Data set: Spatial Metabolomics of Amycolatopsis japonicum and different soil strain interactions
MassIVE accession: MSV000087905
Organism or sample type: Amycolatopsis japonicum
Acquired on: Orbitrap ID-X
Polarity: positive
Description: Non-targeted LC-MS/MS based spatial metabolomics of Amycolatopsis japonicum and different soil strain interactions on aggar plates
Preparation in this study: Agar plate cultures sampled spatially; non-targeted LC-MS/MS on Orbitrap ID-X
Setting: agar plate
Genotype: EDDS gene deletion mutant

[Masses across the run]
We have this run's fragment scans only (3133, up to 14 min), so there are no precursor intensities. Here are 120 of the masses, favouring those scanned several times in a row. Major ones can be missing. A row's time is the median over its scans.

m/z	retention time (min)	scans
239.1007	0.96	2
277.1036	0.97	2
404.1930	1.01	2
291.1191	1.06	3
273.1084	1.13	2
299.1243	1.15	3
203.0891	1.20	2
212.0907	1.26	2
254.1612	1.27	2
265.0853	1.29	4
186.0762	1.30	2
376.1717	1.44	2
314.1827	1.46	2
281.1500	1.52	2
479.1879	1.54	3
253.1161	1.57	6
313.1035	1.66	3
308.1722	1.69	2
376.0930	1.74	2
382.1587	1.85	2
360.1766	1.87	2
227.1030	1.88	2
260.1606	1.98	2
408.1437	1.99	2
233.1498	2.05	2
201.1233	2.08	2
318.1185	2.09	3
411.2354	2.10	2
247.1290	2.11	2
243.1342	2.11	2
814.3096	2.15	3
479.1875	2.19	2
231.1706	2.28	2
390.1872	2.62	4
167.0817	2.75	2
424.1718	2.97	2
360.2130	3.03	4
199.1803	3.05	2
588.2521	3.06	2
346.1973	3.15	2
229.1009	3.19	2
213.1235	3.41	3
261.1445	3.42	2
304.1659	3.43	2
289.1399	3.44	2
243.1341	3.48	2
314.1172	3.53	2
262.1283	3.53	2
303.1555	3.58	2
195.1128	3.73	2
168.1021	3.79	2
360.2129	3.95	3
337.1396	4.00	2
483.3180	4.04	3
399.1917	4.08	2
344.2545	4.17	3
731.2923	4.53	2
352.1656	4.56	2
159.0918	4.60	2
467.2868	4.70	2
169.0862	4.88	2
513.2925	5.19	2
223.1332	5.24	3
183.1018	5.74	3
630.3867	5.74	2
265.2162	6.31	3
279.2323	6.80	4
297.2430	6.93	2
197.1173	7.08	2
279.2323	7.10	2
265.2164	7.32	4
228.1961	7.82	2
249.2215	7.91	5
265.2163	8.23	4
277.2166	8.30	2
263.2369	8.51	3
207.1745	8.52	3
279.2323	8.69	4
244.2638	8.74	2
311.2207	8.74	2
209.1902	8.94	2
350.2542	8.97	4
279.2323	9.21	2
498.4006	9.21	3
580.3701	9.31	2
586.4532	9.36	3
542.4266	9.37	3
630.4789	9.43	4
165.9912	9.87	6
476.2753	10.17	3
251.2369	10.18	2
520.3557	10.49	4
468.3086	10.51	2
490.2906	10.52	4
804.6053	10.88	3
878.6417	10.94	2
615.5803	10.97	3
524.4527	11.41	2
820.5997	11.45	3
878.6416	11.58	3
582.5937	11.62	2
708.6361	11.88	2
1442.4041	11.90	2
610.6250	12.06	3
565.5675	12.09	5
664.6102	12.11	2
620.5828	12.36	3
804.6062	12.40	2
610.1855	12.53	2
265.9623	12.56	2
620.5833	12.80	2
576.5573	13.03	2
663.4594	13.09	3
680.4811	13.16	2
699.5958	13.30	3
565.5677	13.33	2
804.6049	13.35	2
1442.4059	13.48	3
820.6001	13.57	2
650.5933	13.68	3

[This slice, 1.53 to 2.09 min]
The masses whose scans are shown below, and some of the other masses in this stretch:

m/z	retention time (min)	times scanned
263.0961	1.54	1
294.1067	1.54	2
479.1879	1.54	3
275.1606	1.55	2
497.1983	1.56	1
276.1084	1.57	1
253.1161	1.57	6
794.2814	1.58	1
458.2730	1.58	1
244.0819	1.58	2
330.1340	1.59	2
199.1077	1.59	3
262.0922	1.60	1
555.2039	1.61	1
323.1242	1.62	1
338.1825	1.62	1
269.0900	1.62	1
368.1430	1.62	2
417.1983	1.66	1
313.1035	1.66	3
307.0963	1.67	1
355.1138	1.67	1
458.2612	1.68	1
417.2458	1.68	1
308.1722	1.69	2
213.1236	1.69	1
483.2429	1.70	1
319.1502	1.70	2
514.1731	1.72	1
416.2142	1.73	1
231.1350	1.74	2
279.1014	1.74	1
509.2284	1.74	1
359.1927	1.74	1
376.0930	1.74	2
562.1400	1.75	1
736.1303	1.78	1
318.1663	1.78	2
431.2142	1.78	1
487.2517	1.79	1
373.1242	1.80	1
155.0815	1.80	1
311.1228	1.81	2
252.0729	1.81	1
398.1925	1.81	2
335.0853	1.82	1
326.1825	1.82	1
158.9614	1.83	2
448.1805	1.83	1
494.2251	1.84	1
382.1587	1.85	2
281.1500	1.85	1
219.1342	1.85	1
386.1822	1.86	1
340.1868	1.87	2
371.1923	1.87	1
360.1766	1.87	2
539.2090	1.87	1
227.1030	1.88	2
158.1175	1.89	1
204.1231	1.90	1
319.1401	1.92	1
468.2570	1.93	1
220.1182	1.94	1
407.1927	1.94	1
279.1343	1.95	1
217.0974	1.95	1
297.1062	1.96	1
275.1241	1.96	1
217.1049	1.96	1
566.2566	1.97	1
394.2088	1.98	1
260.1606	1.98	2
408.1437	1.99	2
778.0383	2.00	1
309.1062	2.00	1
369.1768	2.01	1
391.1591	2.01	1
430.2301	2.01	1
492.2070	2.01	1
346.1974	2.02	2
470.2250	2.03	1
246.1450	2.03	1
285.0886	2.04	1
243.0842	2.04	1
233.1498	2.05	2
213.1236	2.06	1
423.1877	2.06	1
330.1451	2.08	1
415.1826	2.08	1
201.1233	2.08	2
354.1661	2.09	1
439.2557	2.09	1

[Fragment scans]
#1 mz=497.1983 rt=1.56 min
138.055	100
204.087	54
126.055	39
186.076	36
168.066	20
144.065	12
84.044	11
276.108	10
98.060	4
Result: Peaks explained: 204.087 C8H14NO5+, 186.076 C8H12NO4+, 138.055 C7H8NO2+, 126.055 C6H8NO2+. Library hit: (NAG)(NAM)-None; C19H32N2O13; [M+H]+; CC(=O)NC1C(OC2C(CO)OC(O)C(NC(C)=O)C2OC(C)C(=O)O)OC(CO)C(O)C1O.

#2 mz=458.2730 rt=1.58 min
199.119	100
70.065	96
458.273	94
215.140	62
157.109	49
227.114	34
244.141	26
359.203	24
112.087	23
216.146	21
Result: Peaks explained: 215.140 C10H19N2O3+, 199.119 C8H15N4O2+, 157.109 C6H13N4O+, 70.065 C4H8N+. C19H36N7O6+; most likely C19H35N7O6 as [M+H]+. No structure assigned. Confidence 1.00. Likely class: Polypeptides.
Possible structures for C19H35N7O6 [M+H]+ (probability):
  CC(C)C(NC(=O)C1CCCN1C(=O)C(CO)NC(=O)C(N)CCCNC(=N)N)C(=O)O (in silico): 11%
  not listed: 89%

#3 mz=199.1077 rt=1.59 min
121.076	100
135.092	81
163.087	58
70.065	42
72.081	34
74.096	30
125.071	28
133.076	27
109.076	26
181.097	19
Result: C9H15N2O3+; most likely C9H14N2O3 as [M+H]+. No structure assigned. Confidence 0.84.
Possible structures for C9H14N2O3 [M+H]+ (probability):
  2-Methyl-3-(2',3',4'-trihydroxybutyl)pyrazine, Cc1nccnc1CC(O)C(O)CO: 27%
  4-(6-methylpyrazin-2-yl)butane-1,2,3-triol, Cc1cncc(CC(O)C(O)CO)n1: 12%
  not listed: 61%

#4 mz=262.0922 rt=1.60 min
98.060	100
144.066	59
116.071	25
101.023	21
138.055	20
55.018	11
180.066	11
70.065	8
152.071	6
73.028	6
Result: Composition C10H16NO7+; not identified further. Confidence 1.00. Likely class: Carboxylic acids and derivatives.

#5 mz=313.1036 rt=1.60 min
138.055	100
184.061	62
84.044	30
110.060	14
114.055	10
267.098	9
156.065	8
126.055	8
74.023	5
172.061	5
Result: Composition C13H17N2O7+; not identified further. Confidence 0.99. Likely class: Carboxylic acids and derivatives.

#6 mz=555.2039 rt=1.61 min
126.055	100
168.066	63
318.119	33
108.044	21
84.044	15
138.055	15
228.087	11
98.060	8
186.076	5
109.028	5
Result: Assigned product ions: 168.066 C8H10NO3+, 126.055 C6H8NO2+. C21H35N2O15+; most likely C21H34N2O15 as [M+H]+. No structure assigned. Confidence 0.95. Likely class: Organooxygen compounds.

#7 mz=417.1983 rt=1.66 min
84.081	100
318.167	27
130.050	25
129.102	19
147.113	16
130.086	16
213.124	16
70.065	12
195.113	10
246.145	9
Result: C17H29N4O8+; most likely C17H28N4O8 as [M+H]+. No structure assigned. Confidence 0.99.

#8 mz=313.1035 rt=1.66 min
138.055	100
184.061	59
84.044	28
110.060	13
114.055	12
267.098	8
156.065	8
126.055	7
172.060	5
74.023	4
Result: Composition C13H17N2O7+; not identified further. Confidence 0.99.

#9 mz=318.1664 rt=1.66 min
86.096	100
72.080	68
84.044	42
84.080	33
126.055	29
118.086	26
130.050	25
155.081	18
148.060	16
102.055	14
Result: Peaks explained: 86.096 C5H12N+, 84.080 C5H10N+, 84.044 C4H6NO+, 72.080 C4H10N+. C13H24N3O6+; most likely C13H23N3O6 as [M+H]+. No structure assigned. Confidence 0.93. Likely class: Polypeptides.

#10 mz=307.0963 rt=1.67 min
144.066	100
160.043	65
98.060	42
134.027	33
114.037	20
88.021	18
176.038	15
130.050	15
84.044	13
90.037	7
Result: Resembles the [M+H]+ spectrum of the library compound (CC(=O)NC(CCSCC(N)C(=O)O)C(=O)O, m/z 265.0853); the precursor differs by +C2H2O. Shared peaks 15, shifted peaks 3. Formula C11H18N2O6S, [M+H]+. Treat the relationship as a lead only.

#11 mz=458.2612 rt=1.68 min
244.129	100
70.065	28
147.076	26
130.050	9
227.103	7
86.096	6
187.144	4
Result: Composition C20H36N5O7+; not identified further. Confidence 1.00.

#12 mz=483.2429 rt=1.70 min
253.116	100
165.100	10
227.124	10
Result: Peaks explained: 253.116 C10H18N2NaO4+, 165.100 C7H14N2NaO+. Composition C20H36N4NaO8+; not identified further. Confidence 1.00. Likely class: Carboxylic acids and derivatives.

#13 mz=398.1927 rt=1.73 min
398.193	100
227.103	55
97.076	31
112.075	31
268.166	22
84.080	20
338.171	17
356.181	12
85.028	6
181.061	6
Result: Tentative composition C18H28N3O7+. Confidence 0.89.

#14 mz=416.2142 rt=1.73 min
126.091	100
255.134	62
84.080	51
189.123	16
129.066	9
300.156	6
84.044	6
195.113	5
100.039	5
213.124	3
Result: Tentative composition C17H30N5O7+. This ion alone may not settle the call. Confidence 0.64.

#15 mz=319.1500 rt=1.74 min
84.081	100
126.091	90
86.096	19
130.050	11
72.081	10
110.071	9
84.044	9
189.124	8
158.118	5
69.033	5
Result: C13H23N2O7+; most likely C13H22N2O7 as [M+H]+. No structure assigned. Confidence 0.95.
Possible structures for C13H22N2O7 [M+H]+ (probability):
  CC(=O)NC(CCCCNC(CCC(=O)O)C(=O)O)C(=O)O (in silico): 12%
  CC(=O)NCCCCC(NC(CCC(=O)O)C(=O)O)C(=O)O (in silico): 3%
  not listed: 85%

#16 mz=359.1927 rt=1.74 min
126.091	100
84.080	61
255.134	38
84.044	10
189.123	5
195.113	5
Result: C15H27N4O6+; most likely C15H26N4O6 as [M+H]+. No structure assigned. Confidence 0.96. Likely class: Carboxylic acids and derivatives.

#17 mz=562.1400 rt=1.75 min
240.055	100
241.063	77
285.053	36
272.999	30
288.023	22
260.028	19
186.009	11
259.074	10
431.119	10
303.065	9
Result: No annotation.

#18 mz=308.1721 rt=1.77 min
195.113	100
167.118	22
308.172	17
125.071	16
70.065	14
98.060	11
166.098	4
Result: C14H22N5O3+; most likely C14H21N5O3 as [M+H]+. No structure assigned. Confidence 0.76.

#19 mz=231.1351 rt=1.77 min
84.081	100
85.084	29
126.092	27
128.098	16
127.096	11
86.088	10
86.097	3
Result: Peaks explained: 126.092 C7H12NO+, 84.081 C5H10N+. Likely N,N'-Diacetyl-lysine, CC(=O)NCCCCC(NC(C)=O)C(=O)O (C10H18N2O4, [M+H]+). Confidence 0.75.
Possible structures for C10H18N2O4 [M+H]+ (probability):
  N,N'-Diacetyl-lysine, CC(=O)NCCCCC(NC(C)=O)C(=O)O: 75%
  not listed: 25%

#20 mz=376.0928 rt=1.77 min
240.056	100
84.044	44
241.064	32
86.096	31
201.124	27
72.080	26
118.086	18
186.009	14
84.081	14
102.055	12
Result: Low-mass fragments fit 118.086 C5H12NO2+, 86.096 C5H12N+, 84.081 C5H10N+, 84.044 C4H6NO+, 72.080 C4H10N+. Possible markers: 86.096 (leucine or isoleucine immonium), 84.044 (glutamate or glutamine fragment).

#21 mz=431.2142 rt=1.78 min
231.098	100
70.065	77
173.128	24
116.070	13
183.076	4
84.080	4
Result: Assigned product ions: 231.098 C9H15N2O5+, 173.128 C8H17N2O2+, 70.065 C4H8N+. C18H31N4O8+; most likely C18H30N4O8 as [M+H]+. No structure assigned. Confidence 1.00.

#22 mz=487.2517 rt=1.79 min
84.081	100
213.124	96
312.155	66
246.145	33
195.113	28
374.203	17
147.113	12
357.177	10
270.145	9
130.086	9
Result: C20H35N6O8+; most likely C20H34N6O8 as [M+H]+. No structure assigned. Confidence 0.99. Likely class: Carboxylic acids and derivatives.

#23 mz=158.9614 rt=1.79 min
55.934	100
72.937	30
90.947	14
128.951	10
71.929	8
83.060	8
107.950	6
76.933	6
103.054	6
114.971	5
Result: Reads as salt cluster ion. Confidence 0.80.

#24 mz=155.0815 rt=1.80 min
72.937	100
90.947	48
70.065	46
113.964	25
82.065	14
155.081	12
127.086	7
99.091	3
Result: Peaks explained: 127.086 C6H11N2O+, 82.065 C5H8N+, 70.065 C4H8N+. Tentative composition C7H11N2O2+. Much of the strong signal is not assigned to this ion.

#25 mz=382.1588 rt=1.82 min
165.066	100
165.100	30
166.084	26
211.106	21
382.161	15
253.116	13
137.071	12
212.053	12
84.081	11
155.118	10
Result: Neutral losses: C5H7NO3 to 253.116. C15H25N3NaO7+; most likely C15H25N3O7 as [M+Na]+. No structure assigned. Confidence 0.93. Likely class: Carboxylic acids and derivatives. This scan alone may not settle the call.
Possible structures for C15H25N3O7 [M+Na]+ (probability):
  CC(=O)NCCCCC(NC(C)=O)C(=O)NC(CCC(=O)O)C(=O)O (in silico): 14%
  not listed: 86%

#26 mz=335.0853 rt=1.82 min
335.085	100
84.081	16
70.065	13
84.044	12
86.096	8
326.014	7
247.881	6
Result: Composition C13H16N2NaO7+; not identified further. Confidence 0.97. Likely class: Carboxylic acids and derivatives. This ion alone may not settle the call.

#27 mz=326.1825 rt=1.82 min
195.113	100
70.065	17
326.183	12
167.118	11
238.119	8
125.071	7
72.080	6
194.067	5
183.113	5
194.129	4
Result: C14H24N5O4+; most likely C14H23N5O4 as [M+H]+. No structure assigned. Confidence 0.86.

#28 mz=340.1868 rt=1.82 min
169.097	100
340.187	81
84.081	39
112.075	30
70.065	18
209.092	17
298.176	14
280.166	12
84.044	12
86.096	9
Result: Fragment formulas: 169.097 C8H13N2O2+, 84.081 C5H10N+. Composition C16H26N3O5+; not identified further. Confidence 0.96.

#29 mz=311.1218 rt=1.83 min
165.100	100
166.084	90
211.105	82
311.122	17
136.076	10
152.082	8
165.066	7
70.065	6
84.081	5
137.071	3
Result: Assigned ions: 211.105 C8H16N2NaO3+, 166.084 C7H13NNaO2+, 165.100 C7H14N2NaO+, 165.066 C8H9N2O2+, 136.076 C8H10NO+, 70.065 C4H8N+. C12H20N2NaO6+; most likely C12H20N2O6 as [M+Na]+. No structure assigned. Confidence 0.95. Likely class: Carboxylic acids and derivatives.
Possible structures for C12H20N2O6 [M+Na]+ (probability):
  6-acetamido-2-(3-carboxypropanoylamino)hexanoic acid, CC(=O)NCCCCC(NC(=O)CCC(=O)O)C(=O)O (in silico): 19%
  not listed: 81%

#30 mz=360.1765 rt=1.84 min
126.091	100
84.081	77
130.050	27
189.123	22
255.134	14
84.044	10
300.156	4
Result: Elutes with scan 25, and the two masses fit one molecule, C15H25N3O7, as [M+Na]+ there and [M+H]+ here. So this ion is probably C15H26N3O7+.
Possible structures for C15H25N3O7 [M+H]+ (probability):
  CC(=O)NCCCCC(NC(=O)CCC(NC(C)=O)C(=O)O)C(=O)O (in silico): 16%
  CC(=O)NC(CCCCNC(=O)CCC(NC(C)=O)C(=O)O)C(=O)O (in silico): 3%
  not listed: 81%

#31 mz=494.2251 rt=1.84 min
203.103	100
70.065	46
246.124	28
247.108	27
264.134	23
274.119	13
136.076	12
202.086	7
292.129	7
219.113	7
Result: Fragments: 246.124 C13H16N3O2+, 203.103 C8H15N2O4+, 70.065 C4H8N+. C22H32N5O8+; most likely C22H31N5O8 as [M+H]+. No structure assigned. Confidence 1.00. Likely class: Polypeptides.
Possible structures for C22H31N5O8 [M+H]+ (probability):
  NC(=O)CCC(N)C(=O)NC(Cc1ccc(O)cc1)C(=O)N1CCCC1C(=O)NC(CO)C(=O)O (in silico): 22%
  not listed: 78%

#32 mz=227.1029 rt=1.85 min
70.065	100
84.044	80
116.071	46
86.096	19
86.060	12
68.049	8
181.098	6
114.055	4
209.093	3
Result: Characteristic ions: 70.065 pyrrolinium (proline/pyrrolidine immonium). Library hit: PyroGlu-Pro; C10H14N2O4; [M+H]+; C1CC(=O)NC1C(=O)N1CCCC1C(=O)O.

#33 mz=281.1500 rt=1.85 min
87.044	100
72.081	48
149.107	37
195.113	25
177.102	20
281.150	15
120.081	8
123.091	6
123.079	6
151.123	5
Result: Neutral losses: C5H8O4 to 149.107. [M+H]+ of C14H20N2O4; probably Val-Tyr, CC(C)C(N)C(=O)NC(Cc1ccc(O)cc1)C(=O)O or a near isomer. Confidence 0.71. Likely class: Carboxylic acids and derivatives. This scan alone may not settle the call.
Possible structures for C14H20N2O4 [M+H]+ (probability):
  Val-Tyr, CC(C)C(N)C(=O)NC(Cc1ccc(O)cc1)C(=O)O: 46%
  CCCC(N)C(=O)NC(Cc1ccc(O)cc1)C(=O)O: 3%
  not listed: 51%

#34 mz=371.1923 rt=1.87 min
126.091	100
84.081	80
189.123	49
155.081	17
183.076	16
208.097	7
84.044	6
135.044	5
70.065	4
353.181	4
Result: C16H27N4O6+; most likely C16H26N4O6 as [M+H]+. No structure assigned. Confidence 0.87.

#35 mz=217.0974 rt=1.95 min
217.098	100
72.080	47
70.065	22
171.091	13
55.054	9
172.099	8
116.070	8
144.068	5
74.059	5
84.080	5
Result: Neutral losses: CH2O2 to 171.091. Fragments: 171.091 C11H11N2+, 70.065 C4H8N+. Composition C12H13N2O2+; not identified further. Confidence 0.97.
Possible structures for C12H12N2O2 [M+H]+ (probability):
  O=C(O)C1CCC2=Nc3ccccc3CN21: 19%
  2-[4-(1H-imidazol-2-yl)phenyl]propanoic acid, CC(C(=O)O)c1ccc(-c2ncc[nH]2)cc1: 6%
  not listed: 75%

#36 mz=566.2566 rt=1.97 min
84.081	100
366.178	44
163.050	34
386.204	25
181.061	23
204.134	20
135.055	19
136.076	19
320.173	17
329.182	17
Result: Low-mass fragments fit 136.076 C8H10NO+, 84.081 C5H10N+. Possible markers: 136.076 (tyrosine immonium), 84.081 (lysine or pipecolate immonium).

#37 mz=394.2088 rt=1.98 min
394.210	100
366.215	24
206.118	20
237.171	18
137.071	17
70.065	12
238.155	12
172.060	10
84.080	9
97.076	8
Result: Tentative composition C18H28N5O5+. This ion alone may not settle the call. Confidence 0.72.

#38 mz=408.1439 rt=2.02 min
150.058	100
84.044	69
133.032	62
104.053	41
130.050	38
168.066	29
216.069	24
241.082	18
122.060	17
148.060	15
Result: C15H26N3O8S+; most likely C15H25N3O8S as [M+H]+. No structure assigned. Confidence 1.00.
Possible structures for C15H25N3O8S [M+H]+ (probability):
  gamma-Glutamyl-gamma-glutamyl-methionine, CSCCC(NC(=O)CCC(NC(=O)CCC(N)C(=O)O)C(=O)O)C(=O)O: 23%
  CSCCC(NC(=O)CCC(N)C(=O)NC(CCC(=O)O)C(=O)O)C(=O)O (in silico): 3%
  not listed: 74%

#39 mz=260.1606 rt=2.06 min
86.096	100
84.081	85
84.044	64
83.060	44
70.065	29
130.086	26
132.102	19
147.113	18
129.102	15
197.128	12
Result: C11H22N3O4+; most likely C11H21N3O4 as [M+H]+. No structure assigned. Confidence 0.94. Likely class: Carboxylic acids and derivatives.

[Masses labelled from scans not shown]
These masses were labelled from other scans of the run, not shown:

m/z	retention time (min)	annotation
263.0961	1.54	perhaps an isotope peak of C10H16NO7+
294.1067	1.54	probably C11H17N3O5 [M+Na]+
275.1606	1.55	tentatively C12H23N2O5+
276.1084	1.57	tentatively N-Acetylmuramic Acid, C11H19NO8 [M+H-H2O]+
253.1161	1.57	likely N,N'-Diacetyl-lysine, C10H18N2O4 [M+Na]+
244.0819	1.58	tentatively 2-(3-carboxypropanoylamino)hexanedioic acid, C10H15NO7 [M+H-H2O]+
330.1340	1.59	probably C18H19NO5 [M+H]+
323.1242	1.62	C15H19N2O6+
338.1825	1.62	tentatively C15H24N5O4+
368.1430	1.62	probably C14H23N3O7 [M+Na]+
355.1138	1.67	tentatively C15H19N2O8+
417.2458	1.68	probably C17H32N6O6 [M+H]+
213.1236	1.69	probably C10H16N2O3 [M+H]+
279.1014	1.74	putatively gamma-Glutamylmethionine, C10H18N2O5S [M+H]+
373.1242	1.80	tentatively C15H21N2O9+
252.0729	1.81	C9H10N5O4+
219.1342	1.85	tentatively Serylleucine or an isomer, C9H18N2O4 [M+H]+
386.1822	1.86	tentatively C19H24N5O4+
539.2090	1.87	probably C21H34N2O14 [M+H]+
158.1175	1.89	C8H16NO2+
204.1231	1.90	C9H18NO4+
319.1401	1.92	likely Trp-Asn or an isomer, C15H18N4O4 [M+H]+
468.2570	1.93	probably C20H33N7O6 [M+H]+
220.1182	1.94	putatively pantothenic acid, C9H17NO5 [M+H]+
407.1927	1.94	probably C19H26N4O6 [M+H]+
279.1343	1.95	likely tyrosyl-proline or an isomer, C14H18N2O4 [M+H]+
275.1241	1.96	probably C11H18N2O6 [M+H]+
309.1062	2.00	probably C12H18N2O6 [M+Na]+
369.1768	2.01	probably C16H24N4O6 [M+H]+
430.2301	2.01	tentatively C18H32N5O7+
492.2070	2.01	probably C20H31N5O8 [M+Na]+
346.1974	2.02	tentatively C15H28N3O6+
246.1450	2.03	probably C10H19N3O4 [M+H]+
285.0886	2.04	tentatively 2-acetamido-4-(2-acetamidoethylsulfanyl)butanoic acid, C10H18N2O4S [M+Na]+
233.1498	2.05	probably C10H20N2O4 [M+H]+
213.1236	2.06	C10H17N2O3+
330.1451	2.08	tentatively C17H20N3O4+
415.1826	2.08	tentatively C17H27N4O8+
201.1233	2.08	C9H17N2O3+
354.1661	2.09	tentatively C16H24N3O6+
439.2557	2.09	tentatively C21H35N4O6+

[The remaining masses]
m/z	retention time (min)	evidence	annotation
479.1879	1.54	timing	probably [M+H-H2O]+ of the molecule that gives 497.1983 (putatively (NAG)(NAM)-None)
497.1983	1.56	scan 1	putatively (NAG)(NAM)-None, C19H32N2O13 [M+H]+
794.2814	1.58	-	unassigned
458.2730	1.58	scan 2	probably C19H35N7O6 [M+H]+
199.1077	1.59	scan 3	probably C9H14N2O3 [M+H]+
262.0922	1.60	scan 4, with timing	probably [M+H]+ of the molecule that gives 244.0819 (tentatively 2-(3-carboxypropanoylamino)hexanedioic acid)
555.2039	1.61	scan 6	probably C21H34N2O15 [M+H]+
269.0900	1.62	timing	probably [M+K]+ of the molecule that gives 253.1161 (likely N,N'-Diacetyl-lysine)
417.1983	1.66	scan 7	probably C17H28N4O8 [M+H]+
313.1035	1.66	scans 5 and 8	C13H17N2O7+
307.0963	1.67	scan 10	probably C11H18N2O6S [M+H]+
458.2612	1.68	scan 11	C20H36N5O7+
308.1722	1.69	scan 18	probably C14H21N5O3 [M+H]+
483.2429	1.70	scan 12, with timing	probably [2M+Na]+ of the molecule that gives 231.1350 (likely N,N'-Diacetyl-lysine)
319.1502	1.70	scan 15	probably C13H22N2O7 [M+H]+
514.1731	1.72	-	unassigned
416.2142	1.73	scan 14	tentatively C17H30N5O7+
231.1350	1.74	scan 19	likely N,N'-Diacetyl-lysine, C10H18N2O4 [M+H]+
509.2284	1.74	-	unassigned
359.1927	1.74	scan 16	probably C15H26N4O6 [M+H]+
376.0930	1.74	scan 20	unassigned
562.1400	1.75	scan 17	unassigned
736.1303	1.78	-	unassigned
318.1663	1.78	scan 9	probably C13H23N3O6 [M+H]+
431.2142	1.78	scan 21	probably C18H30N4O8 [M+H]+
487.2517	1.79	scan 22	probably C20H34N6O8 [M+H]+
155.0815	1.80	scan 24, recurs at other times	tentatively C7H11N2O2+ (the spectrum may be mixed) (perhaps background, or a peak's tail)
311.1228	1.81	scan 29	probably C12H20N2O6 [M+Na]+
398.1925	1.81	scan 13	tentatively C18H28N3O7+
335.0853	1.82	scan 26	probably C13H16N2NaO7+
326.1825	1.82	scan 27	probably C14H23N5O4 [M+H]+
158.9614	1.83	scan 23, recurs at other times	probably a salt cluster ion (perhaps background, or a peak's tail)
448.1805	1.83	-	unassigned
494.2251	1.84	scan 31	probably C22H31N5O8 [M+H]+
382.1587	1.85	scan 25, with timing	probably [M+Na]+ of the molecule that gives 360.1766 (C15H25N3O7)
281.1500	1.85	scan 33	likely Val-Tyr or an isomer, C14H20N2O4 [M+H]+
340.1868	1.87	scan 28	C16H26N3O5+
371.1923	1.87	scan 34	probably C16H26N4O6 [M+H]+
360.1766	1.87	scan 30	probably C15H25N3O7 [M+H]+
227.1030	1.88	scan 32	putatively PyroGlu-Pro, C10H14N2O4 [M+H]+
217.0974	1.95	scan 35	C12H13N2O2+
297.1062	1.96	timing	probably [M+Na]+ of the molecule that gives 275.1241 (C11H18N2O6)
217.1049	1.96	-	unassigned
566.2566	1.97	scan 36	unassigned
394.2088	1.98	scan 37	tentatively C18H28N5O5+
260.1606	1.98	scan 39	probably C11H21N3O4 [M+H]+
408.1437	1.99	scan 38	probably C15H25N3O8S [M+H]+
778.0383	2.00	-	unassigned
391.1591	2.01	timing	probably [M+Na]+ of the molecule that gives 369.1768 (C16H24N4O6)
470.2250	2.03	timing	probably [M+H]+ of the molecule that gives 492.2070 (C20H31N5O8)
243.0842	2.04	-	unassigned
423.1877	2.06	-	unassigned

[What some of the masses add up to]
- At 1.56 min, 2 masses probably come from one molecule, putatively (NAG)(NAM)-None (C19H32N2O13): 497.1983 [M+H]+ and 479.1879 [M+H-H2O]+.
- At 1.57 min, 2 masses probably come from one molecule, likely N,N'-Diacetyl-lysine (C10H18N2O4): 253.1161 [M+Na]+ and 269.0900 [M+K]+.
- At 1.58 min, 2 masses probably come from one molecule, tentatively 2-(3-carboxypropanoylamino)hexanedioic acid (C10H15NO7): 244.0819 [M+H-H2O]+ and 262.0922 [M+H]+.
- At 1.74 min, 2 masses probably come from one molecule, likely N,N'-Diacetyl-lysine (C10H18N2O4): 231.1350 [M+H]+ and 483.2429 [2M+Na]+.
- At 1.87 min, 2 masses probably come from one molecule, C15H25N3O7: 360.1766 [M+H]+ and 382.1587 [M+Na]+.
- At 1.96 min, 2 masses probably come from one molecule, C11H18N2O6: 275.1241 [M+H]+ and 297.1062 [M+Na]+.
- At 2.01 min, 2 masses probably come from one molecule, C16H24N4O6: 369.1768 [M+H]+ and 391.1591 [M+Na]+.
- At 2.01 min, 2 masses probably come from one molecule, C20H31N5O8: 492.2070 [M+Na]+ and 470.2250 [M+H]+.